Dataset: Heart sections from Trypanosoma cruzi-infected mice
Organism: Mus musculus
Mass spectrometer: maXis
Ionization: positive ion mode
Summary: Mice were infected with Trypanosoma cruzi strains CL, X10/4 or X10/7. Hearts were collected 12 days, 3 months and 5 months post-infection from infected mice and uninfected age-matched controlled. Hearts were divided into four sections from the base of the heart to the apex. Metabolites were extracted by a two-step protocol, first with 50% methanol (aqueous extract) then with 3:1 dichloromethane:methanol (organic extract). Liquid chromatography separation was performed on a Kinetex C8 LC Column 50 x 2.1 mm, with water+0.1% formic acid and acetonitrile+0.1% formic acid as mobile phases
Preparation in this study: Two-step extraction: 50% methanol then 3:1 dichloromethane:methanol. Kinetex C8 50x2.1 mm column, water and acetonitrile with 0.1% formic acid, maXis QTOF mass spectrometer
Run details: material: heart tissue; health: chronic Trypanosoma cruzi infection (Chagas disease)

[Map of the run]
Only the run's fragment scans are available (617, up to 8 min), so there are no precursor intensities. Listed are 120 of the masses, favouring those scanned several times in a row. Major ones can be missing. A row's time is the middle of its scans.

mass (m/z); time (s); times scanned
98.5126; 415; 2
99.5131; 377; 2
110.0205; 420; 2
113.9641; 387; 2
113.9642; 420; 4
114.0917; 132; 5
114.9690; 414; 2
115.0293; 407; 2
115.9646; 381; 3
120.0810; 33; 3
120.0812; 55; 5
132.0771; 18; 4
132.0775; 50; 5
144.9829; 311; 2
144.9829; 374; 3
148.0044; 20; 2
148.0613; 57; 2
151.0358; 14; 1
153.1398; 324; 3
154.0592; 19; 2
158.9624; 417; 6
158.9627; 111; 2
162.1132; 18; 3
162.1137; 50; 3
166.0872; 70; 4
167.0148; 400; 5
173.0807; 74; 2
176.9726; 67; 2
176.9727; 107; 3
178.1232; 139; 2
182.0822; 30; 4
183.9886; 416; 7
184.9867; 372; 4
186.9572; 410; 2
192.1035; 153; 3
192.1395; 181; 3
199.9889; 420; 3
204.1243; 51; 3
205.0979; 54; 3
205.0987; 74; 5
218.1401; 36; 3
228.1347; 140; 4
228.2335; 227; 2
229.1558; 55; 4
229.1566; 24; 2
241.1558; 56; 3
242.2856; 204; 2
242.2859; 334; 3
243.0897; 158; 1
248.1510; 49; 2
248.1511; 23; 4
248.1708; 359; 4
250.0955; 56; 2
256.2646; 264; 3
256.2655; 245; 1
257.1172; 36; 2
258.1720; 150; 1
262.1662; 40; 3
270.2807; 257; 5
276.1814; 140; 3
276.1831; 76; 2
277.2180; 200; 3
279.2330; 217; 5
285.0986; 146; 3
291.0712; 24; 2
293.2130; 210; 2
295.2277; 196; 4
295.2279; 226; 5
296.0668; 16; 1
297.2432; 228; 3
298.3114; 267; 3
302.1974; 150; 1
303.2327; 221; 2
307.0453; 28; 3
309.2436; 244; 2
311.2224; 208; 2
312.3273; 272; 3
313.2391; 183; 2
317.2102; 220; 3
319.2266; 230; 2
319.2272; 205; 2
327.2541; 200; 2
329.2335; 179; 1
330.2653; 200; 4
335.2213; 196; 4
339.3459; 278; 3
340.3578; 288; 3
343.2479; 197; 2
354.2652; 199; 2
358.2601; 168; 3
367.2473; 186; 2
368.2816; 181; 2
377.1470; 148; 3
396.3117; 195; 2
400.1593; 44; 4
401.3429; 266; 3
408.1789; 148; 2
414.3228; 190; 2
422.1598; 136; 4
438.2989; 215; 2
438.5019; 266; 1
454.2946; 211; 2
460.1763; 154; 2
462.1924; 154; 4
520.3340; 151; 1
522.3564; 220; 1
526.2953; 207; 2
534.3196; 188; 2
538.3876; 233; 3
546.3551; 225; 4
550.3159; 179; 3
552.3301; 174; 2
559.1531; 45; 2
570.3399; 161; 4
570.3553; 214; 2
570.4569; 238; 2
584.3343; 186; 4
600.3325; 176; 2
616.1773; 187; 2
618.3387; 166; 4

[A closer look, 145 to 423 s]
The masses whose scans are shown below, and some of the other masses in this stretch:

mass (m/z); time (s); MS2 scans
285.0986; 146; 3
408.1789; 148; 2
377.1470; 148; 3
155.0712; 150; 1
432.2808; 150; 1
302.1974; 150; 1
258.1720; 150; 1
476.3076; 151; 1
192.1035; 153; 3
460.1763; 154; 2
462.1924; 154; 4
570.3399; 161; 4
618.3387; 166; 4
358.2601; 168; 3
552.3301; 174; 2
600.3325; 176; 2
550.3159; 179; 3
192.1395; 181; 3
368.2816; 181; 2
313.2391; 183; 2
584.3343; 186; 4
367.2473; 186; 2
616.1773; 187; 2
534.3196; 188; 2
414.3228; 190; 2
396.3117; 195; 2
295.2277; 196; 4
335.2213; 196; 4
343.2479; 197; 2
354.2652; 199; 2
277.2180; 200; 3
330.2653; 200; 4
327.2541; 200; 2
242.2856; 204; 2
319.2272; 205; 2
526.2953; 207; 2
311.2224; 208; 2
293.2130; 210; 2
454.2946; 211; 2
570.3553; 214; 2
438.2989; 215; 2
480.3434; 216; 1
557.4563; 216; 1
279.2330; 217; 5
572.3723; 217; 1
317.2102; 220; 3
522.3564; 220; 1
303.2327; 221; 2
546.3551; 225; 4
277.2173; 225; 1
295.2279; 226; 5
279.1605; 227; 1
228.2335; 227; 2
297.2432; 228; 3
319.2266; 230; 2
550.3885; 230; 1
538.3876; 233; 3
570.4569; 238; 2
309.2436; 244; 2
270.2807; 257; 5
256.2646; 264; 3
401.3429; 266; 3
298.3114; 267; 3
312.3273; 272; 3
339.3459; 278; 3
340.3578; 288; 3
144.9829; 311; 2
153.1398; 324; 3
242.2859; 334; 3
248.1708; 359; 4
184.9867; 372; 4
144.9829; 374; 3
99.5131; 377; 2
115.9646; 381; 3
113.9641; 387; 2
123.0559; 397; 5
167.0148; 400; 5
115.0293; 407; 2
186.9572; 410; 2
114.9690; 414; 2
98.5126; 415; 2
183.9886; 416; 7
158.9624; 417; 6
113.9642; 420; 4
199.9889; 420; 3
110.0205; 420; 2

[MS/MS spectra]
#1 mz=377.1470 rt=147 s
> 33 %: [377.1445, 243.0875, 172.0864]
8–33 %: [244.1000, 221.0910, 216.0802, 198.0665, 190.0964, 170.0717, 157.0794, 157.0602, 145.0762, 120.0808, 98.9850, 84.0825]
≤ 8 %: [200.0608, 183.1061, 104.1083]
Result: [M+H]+ of C17H20N4O6, probably Riboflavin, Cc1cc2nc3c(=O)[nH]c(=O)nc-3n(CC(O)C(O)C(O)CO)c2cc1C. Likely class: Pteridines and derivatives.
Possible structures for C17H20N4O6 [M+H]+ (probability):
- Riboflavin, Cc1cc2nc3c(=O)[nH]c(=O)nc-3n(CC(O)C(O)C(O)CO)c2cc1C (76%)
- Cc1cc2nc3[nH]c(=O)n(CC(O)C(O)C(O)CO)c(=O)c3nc2cc1C (8%)
- Cc1cc2nc(-c3nnco3)c(=O)n(CC(O)C(O)C(O)CO)c2cc1C (7%)
- not listed (9%)
Peaks:
- m/z 84.0825 C5H10N+
- m/z 104.1083 C5H14NO+
- m/z 120.0808 C8H10N+
- m/z 145.0762 C9H9N2+
- m/z 157.0602 C6H9N2O3+
- m/z 170.0717 C10H8N3+
- m/z 172.0864 C10H10N3+
- m/z 190.0964 C10H12N3O+
- m/z 198.0665 C11H8N3O+
- m/z 216.0802 C16H10N+
- m/z 221.0910 C11H13N2O3+
- m/z 377.1445 C17H21N4O6+ (precursor)

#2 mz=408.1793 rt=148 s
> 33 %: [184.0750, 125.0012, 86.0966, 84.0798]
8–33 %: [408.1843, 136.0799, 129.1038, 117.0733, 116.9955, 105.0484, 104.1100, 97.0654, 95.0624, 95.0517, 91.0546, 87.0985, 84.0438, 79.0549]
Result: Best ion formula, uncertain: C17H31NO8P+.
Peaks:
- m/z 79.0549 C6H7+
- m/z 84.0438 C4H6NO+
- m/z 84.0798 C5H10N+
- m/z 86.0966 C5H12N+
- m/z 91.0546 C7H7+
- m/z 97.0654 C6H9O+
- m/z 125.0012 C2H6O4P+

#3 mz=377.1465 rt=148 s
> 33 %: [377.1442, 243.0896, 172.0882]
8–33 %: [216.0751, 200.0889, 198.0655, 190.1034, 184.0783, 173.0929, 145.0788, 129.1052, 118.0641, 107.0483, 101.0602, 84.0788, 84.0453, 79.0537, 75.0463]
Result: Tentatively Riboflavin, Cc1cc2nc3c(=O)[nH]c(=O)nc-3n(CC(O)C(O)C(O)CO)c2cc1C (C17H20N4O6, [M+H]+). Likely class: Pteridines and derivatives.
Possible structures for C17H20N4O6 [M+H]+ (probability):
- Riboflavin, Cc1cc2nc3c(=O)[nH]c(=O)nc-3n(CC(O)C(O)C(O)CO)c2cc1C (56%)
- Cc1ccc2c(nc3c(=O)[nH]c(=O)nc-3n2CC(O)C(O)C(O)CO)c1C (17%)
- Cc1cc2nc3[nH]c(=O)n(CC(O)C(O)C(O)CO)c(=O)c3nc2cc1C (5%)
- not listed (22%)
Peaks:
- m/z 79.0537 C6H7+
- m/z 84.0453 C4H6NO+
- m/z 101.0602 C5H9O2+
- m/z 118.0641 C8H8N+
- m/z 172.0882 C10H10N3+
- m/z 198.0655 C11H8N3O+
- m/z 200.0889 C4H14N3O6+
- m/z 377.1442 C17H21N4O6+ (precursor)

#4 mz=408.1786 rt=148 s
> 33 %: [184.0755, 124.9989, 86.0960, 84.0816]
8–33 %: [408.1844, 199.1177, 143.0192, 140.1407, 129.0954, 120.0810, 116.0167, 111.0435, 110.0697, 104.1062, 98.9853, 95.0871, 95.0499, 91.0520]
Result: Best ion formula, uncertain: C17H31NO8P+.
Peaks:
- m/z 84.0816 C5H10N+
- m/z 86.0960 C5H12N+
- m/z 95.0499 C6H7O+
- m/z 95.0871 C7H11+
- m/z 98.9853 H4O4P+
- m/z 104.1062 C5H14NO+
- m/z 111.0435 C6H7O2+
- m/z 120.0810 C8H10N+
- m/z 124.9989 C2H6O4P+

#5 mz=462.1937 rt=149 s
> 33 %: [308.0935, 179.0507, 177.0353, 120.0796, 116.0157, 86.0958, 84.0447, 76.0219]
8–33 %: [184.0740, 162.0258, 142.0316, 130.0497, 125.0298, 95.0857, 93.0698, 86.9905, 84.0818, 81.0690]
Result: Best ion formula, uncertain: C19H32N3O8S+. Likely class: Carboxylic acids and derivatives.
Peaks:
- m/z 76.0219 C2H6NS+
- m/z 81.0690 C6H9+
- m/z 84.0447 C4H6NO+
- m/z 84.0818 C5H10N+
- m/z 86.0958 C5H12N+
- m/z 86.9905 C3H3OS+
- m/z 93.0698 C7H9+
- m/z 95.0857 C7H11+
- m/z 116.0157 C4H6NOS+
- m/z 120.0796 C8H10N+
- m/z 130.0497 C5H8NO3+
- m/z 142.0316 C6H8NOS+
- m/z 308.0935 C10H18N3O6S+

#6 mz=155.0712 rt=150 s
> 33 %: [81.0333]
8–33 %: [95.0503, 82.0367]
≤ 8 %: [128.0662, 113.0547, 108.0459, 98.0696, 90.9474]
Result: Likely formula C8H10O3 ([M+H]+, ion C8H11O3+). This scan alone may not settle the call.
Possible structures for C8H10O3 [M+H]+ (probability):
- methyl 3-(furan-2-yl)propanoate, COC(=O)CCc1ccco1 (5%)
- methyl 3-(furan-3-yl)propanoate, COC(=O)CCc1ccoc1 (5%)
- not listed (90%)
Peaks:
- m/z 81.0333 C5H5O+
- m/z 95.0503 C6H7O+

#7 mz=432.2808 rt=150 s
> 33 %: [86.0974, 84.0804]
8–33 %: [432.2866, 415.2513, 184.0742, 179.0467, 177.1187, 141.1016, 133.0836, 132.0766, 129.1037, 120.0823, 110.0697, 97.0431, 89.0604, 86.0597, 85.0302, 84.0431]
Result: Fragments with one fitting formula: 89.0604 C4H9O2+, 86.0974 C5H12N+, 86.0597 C4H8NO+, 85.0302 C4H5O2+, 84.0804 C5H10N+. Commonly read as 89.0604 (polyethylene glycol unit), 84.0804 (lysine or pipecolate immonium), though other structures fit.

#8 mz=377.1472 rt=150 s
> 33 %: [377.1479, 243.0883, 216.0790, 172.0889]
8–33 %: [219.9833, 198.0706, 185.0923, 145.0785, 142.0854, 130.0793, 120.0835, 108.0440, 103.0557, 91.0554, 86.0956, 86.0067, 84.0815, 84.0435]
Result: [M+H]+ of C17H20N4O6, probably Riboflavin, Cc1cc2nc3c(=O)[nH]c(=O)nc-3n(CC(O)C(O)C(O)CO)c2cc1C. Likely class: Pteridines and derivatives.
Possible structures for C17H20N4O6 [M+H]+ (probability):
- Riboflavin, Cc1cc2nc3c(=O)[nH]c(=O)nc-3n(CC(O)C(O)C(O)CO)c2cc1C (80%)
- Cc1cc2nc3[nH]c(=O)n(CC(O)C(O)C(O)CO)c(=O)c3nc2cc1C (7%)
- Cc1ccc2c(nc3c(=O)[nH]c(=O)nc-3n2CC(O)C(O)C(O)CO)c1C (5%)
- not listed (8%)
Peaks:
- m/z 84.0815 C5H10N+
- m/z 86.0956 C5H12N+
- m/z 91.0554 C7H7+
- m/z 103.0557 C8H7+
- m/z 108.0440 C6H6NO+
- m/z 185.0923 C8H13N2O3+
- m/z 198.0706 C4H12N3O6+
- m/z 377.1479 C17H21N4O6+ (precursor)

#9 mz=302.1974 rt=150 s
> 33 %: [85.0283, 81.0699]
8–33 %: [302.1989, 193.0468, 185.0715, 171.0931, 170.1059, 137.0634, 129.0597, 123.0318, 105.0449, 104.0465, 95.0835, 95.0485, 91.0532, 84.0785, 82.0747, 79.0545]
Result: Likely formula C15H27NO5 ([M+H]+, ion C15H28NO5+). This scan alone may not settle the call.
Peaks:
- m/z 79.0545 C6H7+
- m/z 81.0699 C6H9+
- m/z 85.0283 C4H5O2+
- m/z 91.0532 C7H7+
- m/z 95.0485 C6H7O+
- m/z 302.1989 C15H28NO5+ (precursor)

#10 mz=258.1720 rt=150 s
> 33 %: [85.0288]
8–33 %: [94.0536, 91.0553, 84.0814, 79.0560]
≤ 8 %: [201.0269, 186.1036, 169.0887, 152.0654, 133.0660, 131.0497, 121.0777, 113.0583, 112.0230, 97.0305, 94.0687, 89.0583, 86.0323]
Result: Best ion formula, uncertain: C13H24NO4+. This scan alone may not settle the call.
Peaks:
- m/z 79.0560 C6H7+
- m/z 84.0814 C5H10N+
- m/z 85.0288 C4H5O2+
- m/z 89.0583 C4H9O2+
- m/z 91.0553 C7H7+
- m/z 113.0583 C6H9O2+
- m/z 131.0497 C9H7O+
- m/z 133.0660 C9H9O+

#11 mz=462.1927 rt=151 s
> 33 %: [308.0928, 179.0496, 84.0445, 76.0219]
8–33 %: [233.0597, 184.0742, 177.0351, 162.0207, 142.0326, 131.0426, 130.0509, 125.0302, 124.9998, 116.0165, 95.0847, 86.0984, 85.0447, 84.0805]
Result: Best ion formula, uncertain: C19H32N3O8S+. Likely class: Carboxylic acids and derivatives.
Peaks:
- m/z 76.0219 C2H6NS+
- m/z 84.0445 C4H6NO+
- m/z 84.0805 C5H10N+
- m/z 95.0847 C7H11+
- m/z 116.0165 C4H6NOS+
- m/z 124.9998 C4HN2O3+
- m/z 130.0509 C5H8NO3+
- m/z 142.0326 C6H8NOS+
- m/z 162.0207 C5H8NO3S+
- m/z 308.0928 C10H18N3O6S+

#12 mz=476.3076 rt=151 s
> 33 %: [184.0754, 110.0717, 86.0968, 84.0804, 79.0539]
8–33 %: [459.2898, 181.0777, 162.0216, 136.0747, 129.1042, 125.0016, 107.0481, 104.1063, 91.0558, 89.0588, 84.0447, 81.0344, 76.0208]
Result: Fragments with one fitting formula: 129.1042 C6H13N2O+, 104.1063 C5H14NO+, 89.0588 C4H9O2+, 86.0968 C5H12N+, 84.0804 C5H10N+, 84.0447 C4H6NO+. Commonly read as 89.0588 (polyethylene glycol unit), 84.0804 (lysine or pipecolate immonium), 84.0447 (glutamate or glutamine fragment), though other structures fit.

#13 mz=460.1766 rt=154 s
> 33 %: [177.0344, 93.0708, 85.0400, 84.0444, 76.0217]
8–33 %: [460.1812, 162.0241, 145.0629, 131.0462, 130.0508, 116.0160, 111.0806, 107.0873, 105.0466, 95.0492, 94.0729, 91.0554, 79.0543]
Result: Best ion formula, uncertain: C19H30N3O8S+.
Possible structures for C19H29N3O8S [M+H]+ (probability):
- CCC=CC=CC(CC(=O)O)SCC(NC(=O)CCC(N)C(=O)O)C(=O)NCC(=O)O (in silico) (10%)
- not listed (90%)
Peaks:
- m/z 76.0217 C2H6NS+
- m/z 79.0543 C6H7+
- m/z 84.0444 C4H6NO+
- m/z 85.0400 C3H5N2O+
- m/z 91.0554 C7H7+
- m/z 93.0708 C7H9+
- m/z 95.0492 C6H7O+
- m/z 105.0466 C6H5N2+
- m/z 107.0873 C8H11+
- m/z 111.0806 C7H11O+
- m/z 116.0160 C4H6NOS+
- m/z 130.0508 C5H8NO3+
- m/z 131.0462 C4H7N2O3+
- m/z 460.1812 C19H30N3O8S+ (precursor)

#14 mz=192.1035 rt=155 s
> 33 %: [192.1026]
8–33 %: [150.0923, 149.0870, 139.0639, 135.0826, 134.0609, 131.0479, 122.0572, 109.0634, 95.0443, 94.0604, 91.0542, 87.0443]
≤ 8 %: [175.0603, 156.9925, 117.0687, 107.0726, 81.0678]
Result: Ion formula C11H14NO2+; adduct and structure open. This scan alone may not settle the call.
Peaks:
- m/z 87.0443 C4H7O2+
- m/z 91.0542 C7H7+
- m/z 117.0687 C9H9+
- m/z 131.0479 C9H7O+
- m/z 134.0609 C8H8NO+
- m/z 150.0923 C9H12NO+
- m/z 192.1026 C11H14NO2+ (precursor)

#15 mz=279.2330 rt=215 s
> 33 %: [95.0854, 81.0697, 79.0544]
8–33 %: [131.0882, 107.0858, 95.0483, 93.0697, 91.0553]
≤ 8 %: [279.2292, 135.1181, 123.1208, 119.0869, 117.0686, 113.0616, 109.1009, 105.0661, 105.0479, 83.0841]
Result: Ion formula C18H31O2+; adduct and structure open. May be an in-source fragment.
Peaks:
- m/z 79.0544 C6H7+
- m/z 81.0697 C6H9+
- m/z 83.0841 C6H11+
- m/z 91.0553 C7H7+
- m/z 93.0697 C7H9+
- m/z 95.0483 C6H7O+
- m/z 95.0854 C7H11+
- m/z 107.0858 C8H11+
- m/z 109.1009 C8H13+
- m/z 117.0686 C9H9+
- m/z 119.0869 C9H11+
- m/z 135.1181 C10H15+
- m/z 279.2292 C18H31O2+ (precursor)

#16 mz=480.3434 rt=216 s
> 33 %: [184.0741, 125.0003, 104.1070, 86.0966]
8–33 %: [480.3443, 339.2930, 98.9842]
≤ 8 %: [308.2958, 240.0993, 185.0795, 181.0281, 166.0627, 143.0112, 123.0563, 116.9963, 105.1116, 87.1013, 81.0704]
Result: Likely formula C24H50NO6P ([M+H]+, ion C24H51NO6P+). Likely class: Glycerophospholipids.
Peaks:
- m/z 86.0966 C5H12N+
- m/z 98.9842 H4O4P+
- m/z 104.1070 C5H14NO+
- m/z 125.0003 C2H6O4P+
- m/z 143.0112 C2H8O5P+
- m/z 166.0627 C5H13NO3P+
- m/z 184.0741 C5H15NO4P+
- m/z 240.0993 C8H19NO5P+
- m/z 308.2958 C20H38NO+
- m/z 339.2930 C21H39O3+
- m/z 480.3443 C24H51NO6P+ (precursor)

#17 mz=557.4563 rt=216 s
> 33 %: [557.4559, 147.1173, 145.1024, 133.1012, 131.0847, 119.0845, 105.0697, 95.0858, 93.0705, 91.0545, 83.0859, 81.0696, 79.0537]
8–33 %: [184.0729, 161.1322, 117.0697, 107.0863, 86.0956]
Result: Precursor ion composition C36H61O4+; no structure assigned.
Peaks:
- m/z 79.0537 C6H7+
- m/z 81.0696 C6H9+
- m/z 83.0859 C6H11+
- m/z 91.0545 C7H7+
- m/z 93.0705 C7H9+
- m/z 95.0858 C7H11+
- m/z 105.0697 C8H9+
- m/z 107.0863 C8H11+
- m/z 117.0697 C9H9+
- m/z 119.0845 C9H11+
- m/z 131.0847 C10H11+
- m/z 133.1012 C10H13+
- m/z 145.1024 C11H13+
- m/z 147.1173 C11H15+
- m/z 161.1322 C12H17+
- m/z 557.4559 C36H61O4+ (precursor)

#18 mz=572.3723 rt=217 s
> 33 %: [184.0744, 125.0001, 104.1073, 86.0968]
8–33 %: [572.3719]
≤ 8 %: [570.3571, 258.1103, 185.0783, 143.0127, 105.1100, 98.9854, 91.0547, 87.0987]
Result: Lipid: LPC 22:4 (C30H54NO7P, [M+H]+).
Peaks:
- m/z 86.0968 C5H12N+
- m/z 98.9854 H4O4P+
- m/z 104.1073 C5H14NO+
- m/z 125.0001 C2H6O4P+
- m/z 572.3719 C30H55NO7P+ (precursor)

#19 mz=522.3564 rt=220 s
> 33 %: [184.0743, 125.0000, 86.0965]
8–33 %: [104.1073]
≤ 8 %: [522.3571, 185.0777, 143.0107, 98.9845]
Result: Level 3: LPC 18:1 | C26H52NO7P | [M+H]+.
Peaks:
- m/z 86.0965 C5H12N+
- m/z 98.9845 H4O4P+
- m/z 104.1073 C5H14NO+
- m/z 125.0000 C2H6O4P+
- m/z 522.3571 C26H53NO7P+ (precursor)

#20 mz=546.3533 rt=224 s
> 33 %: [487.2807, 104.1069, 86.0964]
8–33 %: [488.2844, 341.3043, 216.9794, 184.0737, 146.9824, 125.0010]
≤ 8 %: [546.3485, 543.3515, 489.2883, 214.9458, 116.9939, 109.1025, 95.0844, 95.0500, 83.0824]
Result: C26H54NO7P, [M+Na]+: LPC 18:0 or an isomer (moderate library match). (lysophosphatidylcholine).
Peaks:
- m/z 86.0964 C5H12N+
- m/z 104.1069 C5H14NO+
- m/z 109.1025 C8H13+
- m/z 146.9824 C2H5NaO4P+
- m/z 341.3043 C21H41O3+
- m/z 487.2807 C23H45NaO7P+
- m/z 546.3485 C26H54NNaO7P+ (precursor)

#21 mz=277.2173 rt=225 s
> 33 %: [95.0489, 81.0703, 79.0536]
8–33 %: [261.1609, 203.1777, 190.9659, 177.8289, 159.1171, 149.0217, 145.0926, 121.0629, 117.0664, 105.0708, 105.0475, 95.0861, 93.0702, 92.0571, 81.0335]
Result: Ion formula C18H29O2+; adduct and structure open.
Possible structures for C18H28O2 [M+H]+ (probability):
- Bolandiol, CC12CCC3C4CCC(O)C=C4CCC3C1CCC2O (25%)
- 19-Nor-5-androstenediol, CC12CCC3C4CCC(O)CC4=CCC3C1CCC2O (11%)
- not listed (64%)
Peaks:
- m/z 79.0536 C6H7+
- m/z 81.0335 C5H5O+
- m/z 81.0703 C6H9+
- m/z 93.0702 C7H9+
- m/z 95.0489 C6H7O+
- m/z 95.0861 C7H11+
- m/z 105.0708 C8H9+
- m/z 159.1171 C12H15+

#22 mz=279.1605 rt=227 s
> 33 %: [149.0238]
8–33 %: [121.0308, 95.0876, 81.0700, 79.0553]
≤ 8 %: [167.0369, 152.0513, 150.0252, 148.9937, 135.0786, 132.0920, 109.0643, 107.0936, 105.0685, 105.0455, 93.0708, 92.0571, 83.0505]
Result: Likely formula C16H22O4 ([M+H]+, ion C16H23O4+). Likely class: Benzene and substituted derivatives.
Possible structures for C16H22O4 [M+H]+ (probability):
- Octyl hydrogen phthalate, CCCCCCCCOC(=O)c1ccccc1C(=O)O (10%)
- Dibutyl phthalate, CCCCOC(=O)c1ccccc1C(=O)OCCCC (6%)
- Diisobutyl phthalate, CC(C)COC(=O)c1ccccc1C(=O)OCC(C)C (6%)
- 2-(2-methylheptoxycarbonyl)benzoic acid, CCCCCC(C)COC(=O)c1ccccc1C(=O)O (4%)
- not listed (74%)
Peaks:
- m/z 79.0553 C6H7+
- m/z 81.0700 C6H9+
- m/z 93.0708 C7H9+
- m/z 105.0685 C8H9+
- m/z 149.0238 C8H5O3+

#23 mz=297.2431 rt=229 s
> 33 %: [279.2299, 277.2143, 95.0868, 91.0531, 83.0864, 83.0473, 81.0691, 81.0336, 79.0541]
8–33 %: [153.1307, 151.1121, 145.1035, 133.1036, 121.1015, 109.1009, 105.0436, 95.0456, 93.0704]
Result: Ion formula C18H33O3+; adduct and structure open.
Peaks:
- m/z 79.0541 C6H7+
- m/z 81.0336 C5H5O+
- m/z 81.0691 C6H9+
- m/z 83.0864 C6H11+
- m/z 91.0531 C7H7+
- m/z 93.0704 C7H9+
- m/z 95.0868 C7H11+
- m/z 109.1009 C8H13+
- m/z 121.1015 C9H13+
- m/z 151.1121 C10H15O+
- m/z 279.2299 C18H31O2+

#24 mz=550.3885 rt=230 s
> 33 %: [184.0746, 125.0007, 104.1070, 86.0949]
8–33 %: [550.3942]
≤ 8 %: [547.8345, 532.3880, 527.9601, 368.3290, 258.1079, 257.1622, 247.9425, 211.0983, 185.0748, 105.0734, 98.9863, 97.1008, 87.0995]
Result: lysophosphatidylcholine; LPC 20:1; C28H56NO7P; [M+H]+.
Peaks:
- m/z 104.1070 C5H14NO+
- m/z 125.0007 C2H6O4P+
- m/z 550.3942 C28H57NO7P+ (precursor)

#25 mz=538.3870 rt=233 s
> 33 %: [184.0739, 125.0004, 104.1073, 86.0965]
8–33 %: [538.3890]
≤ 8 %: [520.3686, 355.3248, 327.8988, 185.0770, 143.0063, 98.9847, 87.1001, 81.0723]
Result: Level 3: LPC 19:0 | C27H56NO7P | [M+H]+.
Peaks:
- m/z 86.0965 C5H12N+
- m/z 98.9847 H4O4P+
- m/z 104.1073 C5H14NO+
- m/z 125.0004 C2H6O4P+
- m/z 184.0739 C5H15NO4P+
- m/z 538.3890 C27H57NO7P+ (precursor)

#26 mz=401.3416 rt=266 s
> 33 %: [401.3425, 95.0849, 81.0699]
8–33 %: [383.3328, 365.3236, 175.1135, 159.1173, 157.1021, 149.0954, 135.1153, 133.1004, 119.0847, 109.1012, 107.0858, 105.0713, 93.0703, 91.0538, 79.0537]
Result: Likely formula C27H44O2 ([M+H]+, ion C27H45O2+). Likely class: Steroids and steroid derivatives.
Possible structures for C27H44O2 [M+H]+ (probability):
- 7-Oxocholesterol, CC(C)CCCC(C)C1CCC2C3C(=O)C=C4CC(O)CCC4(C)C3CCC12C (33%)
- alfacalcidol, C=C1C(=CC=C2CCCC3(C)C2CCC3C(C)CCCC(C)C)CC(O)CC1O (12%)
- 5.alpha.Cholest-7-ene-3.beta.ol-6-one, CC(C)CCCC(C)C1CCC2C3=CC(=O)C4CC(O)CCC4(C)C3CCC21C (10%)
- CC(C)CCCC(C)C1CCC2C3CCC4C(O)C(=O)C=CC4(C)C3CCC12C (9%)
- CC(C)CCCC(C)C1CCC2C3CCC4CC(=O)C(=O)CC4(C)C3CCC12C (4%)
- not listed (32%)
Peaks:
- m/z 79.0537 C6H7+
- m/z 81.0699 C6H9+
- m/z 91.0538 C7H7+
- m/z 93.0703 C7H9+
- m/z 95.0849 C7H11+
- m/z 105.0713 C8H9+
- m/z 107.0858 C8H11+
- m/z 109.1012 C8H13+
- m/z 119.0847 C9H11+
- m/z 133.1004 C10H13+
- m/z 149.0954 C10H13O+
- m/z 157.1021 C12H13+
- m/z 159.1173 C12H15+
- m/z 175.1135 C12H15O+
- m/z 365.3236 C27H41+
- m/z 383.3328 C27H43O+
- m/z 401.3425 C27H45O2+ (precursor)

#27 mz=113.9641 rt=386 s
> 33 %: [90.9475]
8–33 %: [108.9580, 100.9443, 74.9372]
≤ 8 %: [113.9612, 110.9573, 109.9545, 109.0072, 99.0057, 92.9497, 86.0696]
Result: Likely iron adduct ion: FeC2H4NO+.

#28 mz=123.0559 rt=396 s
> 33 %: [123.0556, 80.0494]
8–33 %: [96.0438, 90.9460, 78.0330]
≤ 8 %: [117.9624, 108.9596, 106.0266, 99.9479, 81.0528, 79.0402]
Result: [M+H]+ of C6H6N2O, probably Nicotinamide, NC(=O)c1cccnc1. Likely class: Pyridines and derivatives.
Possible structures for C6H6N2O [M+H]+ (probability):
- Nicotinamide, NC(=O)c1cccnc1 (85%)
- not listed (15%)
Peaks:
- m/z 78.0330 C5H4N+
- m/z 80.0494 C5H6N+
- m/z 96.0438 C5H6NO+
- m/z 123.0556 C6H7N2O+ (precursor)

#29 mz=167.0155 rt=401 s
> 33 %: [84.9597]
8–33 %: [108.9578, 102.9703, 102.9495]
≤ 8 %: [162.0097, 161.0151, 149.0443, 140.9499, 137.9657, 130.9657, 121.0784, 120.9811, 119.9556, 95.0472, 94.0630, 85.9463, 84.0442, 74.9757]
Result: Reads as inorganic or metal-containing ion. This scan alone may not settle the call.

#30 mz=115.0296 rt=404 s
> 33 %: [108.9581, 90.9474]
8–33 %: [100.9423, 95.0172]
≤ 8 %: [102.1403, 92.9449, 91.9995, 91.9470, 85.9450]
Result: Reads as inorganic or metal-containing ion.

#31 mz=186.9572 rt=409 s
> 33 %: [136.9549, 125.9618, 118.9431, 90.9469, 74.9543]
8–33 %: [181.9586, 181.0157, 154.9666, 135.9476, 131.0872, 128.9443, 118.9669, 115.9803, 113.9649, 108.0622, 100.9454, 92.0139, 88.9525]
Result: Reads as inorganic or metal-containing ion. This scan alone may not settle the call.

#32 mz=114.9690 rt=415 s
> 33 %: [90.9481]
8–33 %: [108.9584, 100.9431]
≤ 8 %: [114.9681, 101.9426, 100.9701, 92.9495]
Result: Reads as inorganic or metal-containing ion.

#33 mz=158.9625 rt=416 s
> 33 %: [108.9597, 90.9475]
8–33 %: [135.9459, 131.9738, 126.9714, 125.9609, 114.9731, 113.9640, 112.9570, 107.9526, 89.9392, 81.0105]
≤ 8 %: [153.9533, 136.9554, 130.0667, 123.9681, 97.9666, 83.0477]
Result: Reads as salt cluster ion.

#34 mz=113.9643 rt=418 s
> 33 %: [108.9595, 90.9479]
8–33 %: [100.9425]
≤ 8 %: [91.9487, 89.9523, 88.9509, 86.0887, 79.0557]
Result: Likely iron adduct ion: FeC2H4NO+.

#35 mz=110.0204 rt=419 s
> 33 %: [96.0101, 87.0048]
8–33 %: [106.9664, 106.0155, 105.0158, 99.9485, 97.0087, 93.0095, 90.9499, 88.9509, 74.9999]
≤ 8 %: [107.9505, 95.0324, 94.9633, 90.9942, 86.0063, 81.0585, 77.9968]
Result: Reads as inorganic or metal-containing ion. This scan alone may not settle the call.

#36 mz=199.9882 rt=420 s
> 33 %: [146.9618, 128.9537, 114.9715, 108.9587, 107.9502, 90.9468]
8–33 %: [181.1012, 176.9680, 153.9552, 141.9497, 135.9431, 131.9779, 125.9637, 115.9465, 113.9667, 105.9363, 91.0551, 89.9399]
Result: Reads as inorganic or metal-containing ion.

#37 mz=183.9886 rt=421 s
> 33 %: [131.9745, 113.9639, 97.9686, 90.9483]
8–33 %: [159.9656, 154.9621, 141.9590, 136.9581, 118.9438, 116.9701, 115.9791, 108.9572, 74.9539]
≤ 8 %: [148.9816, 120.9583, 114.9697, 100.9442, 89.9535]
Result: Reads as inorganic or metal-containing ion.

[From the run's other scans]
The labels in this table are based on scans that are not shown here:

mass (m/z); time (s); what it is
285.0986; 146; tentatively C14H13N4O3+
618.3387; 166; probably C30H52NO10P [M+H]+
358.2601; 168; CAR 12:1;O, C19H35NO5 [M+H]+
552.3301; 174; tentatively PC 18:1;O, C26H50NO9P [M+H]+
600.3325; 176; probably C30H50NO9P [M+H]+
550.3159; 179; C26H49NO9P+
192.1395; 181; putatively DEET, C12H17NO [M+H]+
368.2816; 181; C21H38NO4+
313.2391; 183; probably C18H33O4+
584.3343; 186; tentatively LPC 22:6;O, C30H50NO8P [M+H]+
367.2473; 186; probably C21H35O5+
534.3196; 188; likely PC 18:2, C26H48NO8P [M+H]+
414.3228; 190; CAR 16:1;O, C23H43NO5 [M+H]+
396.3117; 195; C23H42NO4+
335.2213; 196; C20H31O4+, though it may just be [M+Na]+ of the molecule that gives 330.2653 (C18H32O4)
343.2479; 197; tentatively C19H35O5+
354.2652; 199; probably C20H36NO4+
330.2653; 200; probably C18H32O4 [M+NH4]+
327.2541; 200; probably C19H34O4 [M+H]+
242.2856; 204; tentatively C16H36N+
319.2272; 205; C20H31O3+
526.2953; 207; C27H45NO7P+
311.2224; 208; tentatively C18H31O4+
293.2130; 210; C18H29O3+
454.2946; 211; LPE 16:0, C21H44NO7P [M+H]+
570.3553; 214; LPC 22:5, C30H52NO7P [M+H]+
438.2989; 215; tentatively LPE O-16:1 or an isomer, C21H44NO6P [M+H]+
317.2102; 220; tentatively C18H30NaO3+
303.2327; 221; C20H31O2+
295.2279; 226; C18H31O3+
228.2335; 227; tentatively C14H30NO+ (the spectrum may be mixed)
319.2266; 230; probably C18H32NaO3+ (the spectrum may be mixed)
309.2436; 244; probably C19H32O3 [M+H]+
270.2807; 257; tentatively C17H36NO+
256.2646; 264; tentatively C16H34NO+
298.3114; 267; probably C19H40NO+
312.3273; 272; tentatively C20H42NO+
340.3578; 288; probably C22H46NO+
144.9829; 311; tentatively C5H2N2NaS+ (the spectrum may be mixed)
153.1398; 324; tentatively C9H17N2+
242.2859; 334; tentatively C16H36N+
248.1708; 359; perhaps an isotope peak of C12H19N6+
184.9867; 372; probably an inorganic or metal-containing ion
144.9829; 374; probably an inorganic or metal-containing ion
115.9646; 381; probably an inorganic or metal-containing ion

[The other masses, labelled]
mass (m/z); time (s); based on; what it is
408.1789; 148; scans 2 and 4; tentatively C17H31NO8P+
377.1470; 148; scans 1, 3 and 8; likely Riboflavin, C17H20N4O6 [M+H]+
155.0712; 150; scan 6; probably C8H10O3 [M+H]+
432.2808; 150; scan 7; unknown
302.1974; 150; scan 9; probably C15H27NO5 [M+H]+
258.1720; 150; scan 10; tentatively C13H24NO4+
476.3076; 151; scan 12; unknown
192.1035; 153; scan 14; probably C11H14NO2+
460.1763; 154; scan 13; tentatively C19H30N3O8S+
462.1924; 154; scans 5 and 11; tentatively C19H32N3O8S+
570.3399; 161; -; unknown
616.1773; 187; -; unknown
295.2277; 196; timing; probably [M+H-H2O]+ of the molecule that gives 330.2653 (C18H32O4)
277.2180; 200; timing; probably [M+H-2H2O]+ of the molecule that gives 330.2653 (C18H32O4)
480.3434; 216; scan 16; probably C24H50NO6P [M+H]+
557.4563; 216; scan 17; C36H61O4+
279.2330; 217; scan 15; C18H31O2+
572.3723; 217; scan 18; LPC 22:4, C30H54NO7P [M+H]+
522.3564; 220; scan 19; LPC 18:1, C26H52NO7P [M+H]+
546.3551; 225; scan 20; tentatively LPC 18:0 or an isomer, C26H54NO7P [M+Na]+
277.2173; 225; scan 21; C18H29O2+
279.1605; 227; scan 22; probably C16H22O4 [M+H]+
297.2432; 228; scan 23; C18H33O3+
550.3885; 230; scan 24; LPC 20:1, C28H56NO7P [M+H]+
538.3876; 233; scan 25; LPC 19:0, C27H56NO7P [M+H]+
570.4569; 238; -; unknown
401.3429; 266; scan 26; probably C27H44O2 [M+H]+
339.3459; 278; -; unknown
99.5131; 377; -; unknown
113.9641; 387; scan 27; probably an iron adduct ion
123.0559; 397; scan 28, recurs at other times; likely Nicotinamide, C6H6N2O [M+H]+ (perhaps background, or a peak's tail)
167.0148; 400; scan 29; probably an inorganic or metal-containing ion
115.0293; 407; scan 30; probably an inorganic or metal-containing ion
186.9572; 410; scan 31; probably an inorganic or metal-containing ion
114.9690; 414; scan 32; probably an inorganic or metal-containing ion
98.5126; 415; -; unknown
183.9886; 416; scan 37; probably an inorganic or metal-containing ion
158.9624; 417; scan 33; probably a salt cluster ion
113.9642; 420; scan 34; probably an iron adduct ion
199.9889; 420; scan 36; probably an inorganic or metal-containing ion
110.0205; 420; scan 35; probably an inorganic or metal-containing ion

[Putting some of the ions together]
- At 200 s, 3 masses probably come from one molecule, C18H32O4: 330.2653 [M+NH4]+, 295.2277 [M+H-H2O]+ and 277.2180 [M+H-2H2O]+.